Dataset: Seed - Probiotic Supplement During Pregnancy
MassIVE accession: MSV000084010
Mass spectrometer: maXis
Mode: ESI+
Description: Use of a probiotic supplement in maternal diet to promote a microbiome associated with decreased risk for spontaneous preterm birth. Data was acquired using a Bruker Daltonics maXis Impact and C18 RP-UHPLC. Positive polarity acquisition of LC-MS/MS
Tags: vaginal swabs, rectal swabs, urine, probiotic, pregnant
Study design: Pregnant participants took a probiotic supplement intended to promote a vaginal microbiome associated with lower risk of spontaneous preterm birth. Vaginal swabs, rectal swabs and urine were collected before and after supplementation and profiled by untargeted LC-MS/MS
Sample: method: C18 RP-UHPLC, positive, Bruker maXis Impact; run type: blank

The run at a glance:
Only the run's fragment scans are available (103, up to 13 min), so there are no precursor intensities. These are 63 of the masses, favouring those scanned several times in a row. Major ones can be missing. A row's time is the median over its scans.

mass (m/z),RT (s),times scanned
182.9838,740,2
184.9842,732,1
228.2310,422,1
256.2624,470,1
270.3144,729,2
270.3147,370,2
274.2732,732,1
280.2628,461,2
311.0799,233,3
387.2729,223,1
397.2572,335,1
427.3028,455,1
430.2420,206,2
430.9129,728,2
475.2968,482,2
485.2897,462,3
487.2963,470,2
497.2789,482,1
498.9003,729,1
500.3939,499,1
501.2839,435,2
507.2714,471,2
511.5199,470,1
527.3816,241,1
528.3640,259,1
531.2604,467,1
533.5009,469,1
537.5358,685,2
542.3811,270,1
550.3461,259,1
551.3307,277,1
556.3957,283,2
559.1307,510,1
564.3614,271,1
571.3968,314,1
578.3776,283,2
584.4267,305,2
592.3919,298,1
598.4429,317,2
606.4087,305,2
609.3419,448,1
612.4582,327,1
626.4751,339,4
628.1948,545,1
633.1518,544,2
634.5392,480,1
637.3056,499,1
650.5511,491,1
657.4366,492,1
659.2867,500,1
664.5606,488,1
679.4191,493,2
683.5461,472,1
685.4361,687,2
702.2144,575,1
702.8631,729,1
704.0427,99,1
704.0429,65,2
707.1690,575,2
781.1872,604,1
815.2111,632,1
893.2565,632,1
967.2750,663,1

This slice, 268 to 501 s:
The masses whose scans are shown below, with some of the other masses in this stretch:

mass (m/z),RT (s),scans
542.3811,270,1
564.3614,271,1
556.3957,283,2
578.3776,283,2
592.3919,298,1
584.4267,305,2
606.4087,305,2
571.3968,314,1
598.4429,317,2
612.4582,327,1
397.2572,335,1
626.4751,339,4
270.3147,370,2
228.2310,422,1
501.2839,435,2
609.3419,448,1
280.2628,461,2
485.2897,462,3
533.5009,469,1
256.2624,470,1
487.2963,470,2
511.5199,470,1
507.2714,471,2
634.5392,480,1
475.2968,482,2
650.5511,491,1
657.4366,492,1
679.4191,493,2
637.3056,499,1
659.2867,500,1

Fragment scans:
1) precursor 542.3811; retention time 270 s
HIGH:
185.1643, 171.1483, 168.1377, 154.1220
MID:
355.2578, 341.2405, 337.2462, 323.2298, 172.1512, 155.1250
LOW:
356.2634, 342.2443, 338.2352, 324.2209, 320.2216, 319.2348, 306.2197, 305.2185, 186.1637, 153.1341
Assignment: Fragment formulas: 185.1643 C10H21N2O+, 171.1483 C9H19N2O+, 168.1377 C10H18NO+, 154.1220 C9H16NO+. Tentative composition C28H52N3O7+. Confidence 0.76.

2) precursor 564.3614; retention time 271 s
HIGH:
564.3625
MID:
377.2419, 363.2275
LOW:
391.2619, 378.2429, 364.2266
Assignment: Likely formula C28H51N3O7 ([M+Na]+, ion C28H51N3NaO7+). Confidence 0.86.

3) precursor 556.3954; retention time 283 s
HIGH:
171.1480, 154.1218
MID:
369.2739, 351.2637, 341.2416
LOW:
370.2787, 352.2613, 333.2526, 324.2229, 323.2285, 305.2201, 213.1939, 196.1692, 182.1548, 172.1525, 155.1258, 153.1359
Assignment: Assigned product ions: 171.1480 C9H19N2O+, 154.1218 C9H16NO+. Likely formula C29H53N3O7 ([M+H]+, ion C29H54N3O7+). Confidence 0.80.

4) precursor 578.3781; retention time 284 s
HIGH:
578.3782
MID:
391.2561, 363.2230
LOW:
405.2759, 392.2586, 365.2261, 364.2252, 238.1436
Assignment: Comes out with scan 3, and the two masses fit one molecule, C29H53N3O7, as [M+H]+ there and [M+Na]+ here. That would make the ion C29H53N3NaO7+.

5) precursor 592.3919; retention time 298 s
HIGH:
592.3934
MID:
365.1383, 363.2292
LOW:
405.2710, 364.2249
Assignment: Tentative composition C30H55N3NaO7+. This ion alone may not settle the call. Confidence 0.70.

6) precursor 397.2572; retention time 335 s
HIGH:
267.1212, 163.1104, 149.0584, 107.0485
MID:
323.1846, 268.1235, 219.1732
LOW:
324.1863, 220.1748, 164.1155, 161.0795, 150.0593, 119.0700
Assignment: Assigned ions: 267.1212 C14H19O5+, 163.1104 C11H15O+, 149.0584 C9H9O2+, 107.0485 C7H7O+. [M+H]+ of C22H36O6; best candidate, uncertain: CC(C)(C)c1cc(CCC(=O)OCC(CO)(CO)CO)cc(C(C)(C)C)c1O. Confidence 0.69.
Possible structures for C22H36O6 [M+H]+ (probability):
  CC(C)(C)c1cc(CCC(=O)OCC(CO)(CO)CO)cc(C(C)(C)C)c1O, p=0.69
  CC(C)(C)c1cc(CCC(=O)C(O)C(CO)(CO)CO)cc(C(C)(C)C)c1O, p=0.03
  not listed, p=0.28

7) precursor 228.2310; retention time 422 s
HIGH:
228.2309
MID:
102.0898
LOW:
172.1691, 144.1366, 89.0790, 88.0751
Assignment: Losses from the precursor: C4H8 to 172.1691. Assigned product ions: 172.1691 C10H22NO+, 144.1366 C8H18NO+, 102.0898 C5H12NO+, 88.0751 C4H10NO+. Likely formula C14H29NO ([M+H]+, ion C14H30NO+). Confidence 0.89.
Possible structures for C14H29NO [M+H]+ (probability):
  N-hexyloctanamide, CCCCCCCC(=O)NCCCCCC, p=0.43
  Tetradecanamide, CCCCCCCCCCCCCC(N)=O, p=0.16
  N-butyldecanamide, CCCCCCCCCC(=O)NCCCC, p=0.06
  not listed, p=0.35

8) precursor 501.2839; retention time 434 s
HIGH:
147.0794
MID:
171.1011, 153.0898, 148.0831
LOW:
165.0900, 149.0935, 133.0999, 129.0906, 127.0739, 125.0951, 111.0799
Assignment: Fragments: 171.1011 C9H15O3+, 153.0898 C9H13O2+, 147.0794 C10H11O+. Likely formula C29H40O7 ([M+H]+, ion C29H41O7+). Confidence 0.80. Class: Benzene and substituted derivatives.
Possible structures for C29H40O7 [M+H]+ (probability):
  CCCc1ccc(C2OC(C(O)CO)C3OC(c4ccc(CCCO)cc4)OC(CCC)C3O2)cc1 (in silico), p=0.09
  CCCc1ccc(C2OC(C(O)CO)C3OC(c4ccc(CCOC)cc4)OC(CCC)C3O2)cc1, p=0.03
  not listed, p=0.88

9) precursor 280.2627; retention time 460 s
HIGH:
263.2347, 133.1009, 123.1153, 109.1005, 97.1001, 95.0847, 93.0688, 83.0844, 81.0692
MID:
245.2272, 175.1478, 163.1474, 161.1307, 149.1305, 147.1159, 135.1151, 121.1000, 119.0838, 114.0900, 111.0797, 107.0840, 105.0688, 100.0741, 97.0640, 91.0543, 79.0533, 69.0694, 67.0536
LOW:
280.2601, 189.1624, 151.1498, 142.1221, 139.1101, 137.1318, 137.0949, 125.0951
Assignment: Losses from the precursor: NH3 to 263.2347, H2O + NH3 to 245.2272. Assigned product ions: 109.1005 C8H13+, 95.0847 C7H11+, 81.0692 C6H9+. A weak lead: FA 18:2 amide, C18H33NO, [M+H]+. Confidence 0.66.

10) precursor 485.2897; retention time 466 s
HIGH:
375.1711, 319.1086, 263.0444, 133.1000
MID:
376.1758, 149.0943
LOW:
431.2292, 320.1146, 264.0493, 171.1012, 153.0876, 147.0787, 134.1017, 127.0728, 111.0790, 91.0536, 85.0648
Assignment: Tentative composition C29H41O6+. This scan alone may not settle the call. Much of the strong signal is not assigned to this ion.

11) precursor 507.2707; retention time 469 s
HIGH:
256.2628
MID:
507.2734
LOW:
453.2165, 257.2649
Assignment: Tentative composition C29H40NaO6+. This ion alone may not settle the call. Much of the strong signal is not assigned to this ion.

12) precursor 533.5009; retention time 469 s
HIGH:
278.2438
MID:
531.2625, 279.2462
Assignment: [2M+Na]+ of C16H33NO; probably Palmitamide, CCCCCCCCCCCCCCCC(N)=O or a near isomer. Confidence 0.73. Class: Fatty Acyls. This ion alone may not settle the call.

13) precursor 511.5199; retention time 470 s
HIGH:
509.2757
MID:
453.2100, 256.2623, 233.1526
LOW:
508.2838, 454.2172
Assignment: Comes out with scan 12, and the two masses fit one molecule, C16H33NO, as [2M+Na]+ there and [2M+H]+ here. The ion is then C32H67N2O2+.

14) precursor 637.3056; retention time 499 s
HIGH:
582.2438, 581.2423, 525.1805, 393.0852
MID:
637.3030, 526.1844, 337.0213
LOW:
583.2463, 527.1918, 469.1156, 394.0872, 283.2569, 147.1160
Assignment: Losses from the precursor: C4H8 to 581.2423. Fragments: 581.2423 C29H43O8P2+, 525.1805 C25H35O8P2+, 393.0852 C15H23O8P2+. Tentative composition C33H51O8P2+. Confidence 0.58.
Possible structures for C33H50O8P2 [M+H]+ (probability):
  CC(C)(C)c1ccc(OP2(=O)OCC3(CO2)COP(=O)(Oc2ccc(C(C)(C)C)cc2C(C)(C)C)OC3)c(C(C)(C)C)c1, p=0.47
  not listed, p=0.53

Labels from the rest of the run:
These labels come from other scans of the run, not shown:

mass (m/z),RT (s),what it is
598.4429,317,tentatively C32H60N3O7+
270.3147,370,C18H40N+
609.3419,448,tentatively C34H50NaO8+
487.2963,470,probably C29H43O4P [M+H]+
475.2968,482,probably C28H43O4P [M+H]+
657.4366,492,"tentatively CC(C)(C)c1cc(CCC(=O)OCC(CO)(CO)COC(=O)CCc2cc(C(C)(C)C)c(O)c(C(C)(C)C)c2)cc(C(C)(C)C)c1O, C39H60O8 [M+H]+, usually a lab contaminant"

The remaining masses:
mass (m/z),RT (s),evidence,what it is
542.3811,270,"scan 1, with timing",probably [M+H]+ of the molecule that gives 564.3614 (C28H51N3O7)
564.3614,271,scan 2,probably C28H51N3O7 [M+Na]+
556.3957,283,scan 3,probably C29H53N3O7 [M+H]+
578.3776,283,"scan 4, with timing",probably [M+Na]+ of the molecule that gives 556.3957 (C29H53N3O7)
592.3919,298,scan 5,tentatively C30H55N3NaO7+
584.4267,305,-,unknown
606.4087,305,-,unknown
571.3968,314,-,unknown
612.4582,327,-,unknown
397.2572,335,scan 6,"tentatively CC(C)(C)c1cc(CCC(=O)OCC(CO)(CO)CO)cc(C(C)(C)C)c1O, C22H36O6 [M+H]+, usually a lab contaminant"
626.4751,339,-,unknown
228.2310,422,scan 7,probably C14H29NO [M+H]+
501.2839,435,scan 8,probably C29H40O7 [M+H]+
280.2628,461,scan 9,"tentatively FA 18:2 amide, C18H33NO [M+H]+"
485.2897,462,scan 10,tentatively C29H41O6+ (the spectrum may be mixed)
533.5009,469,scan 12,"likely Palmitamide or an isomer, C16H33NO [2M+Na]+, usually a lab contaminant"
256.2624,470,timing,"probably [M+H]+ of the molecule that gives 533.5009 (likely Palmitamide or an isomer), usually a lab contaminant"
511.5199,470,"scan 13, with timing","probably [2M+H]+ of the molecule that gives 533.5009 (likely Palmitamide or an isomer), usually a lab contaminant"
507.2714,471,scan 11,tentatively C29H40NaO6+ (the spectrum may be mixed)
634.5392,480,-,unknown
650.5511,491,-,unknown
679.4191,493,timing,"probably [M+Na]+ of the molecule that gives 657.4366 (C39H60O8), usually a lab contaminant"
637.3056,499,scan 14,tentatively C33H51O8P2+
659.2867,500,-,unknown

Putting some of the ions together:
- At 271 s, 2 masses probably come from one molecule, C28H51N3O7: 564.3614 [M+Na]+ and 542.3811 [M+H]+.
- At 283 s, 2 masses probably come from one molecule, C29H53N3O7: 556.3957 [M+H]+ and 578.3776 [M+Na]+.
- At 469 s, 3 masses probably come from one molecule, likely Palmitamide or an isomer (C16H33NO), usually a lab contaminant: 533.5009 [2M+Na]+, 256.2624 [M+H]+ and 511.5199 [2M+H]+.
- At 492 s, 2 masses probably come from one molecule, tentatively CC(C)(C)c1cc(CCC(=O)OCC(CO)(CO)COC(=O)CCc2cc(C(C)(C)C)c(O)c(C(C)(C)C)c2)cc(C(C)(C)C)c1O (C39H60O8), usually a lab contaminant: 657.4366 [M+H]+ and 679.4191 [M+Na]+.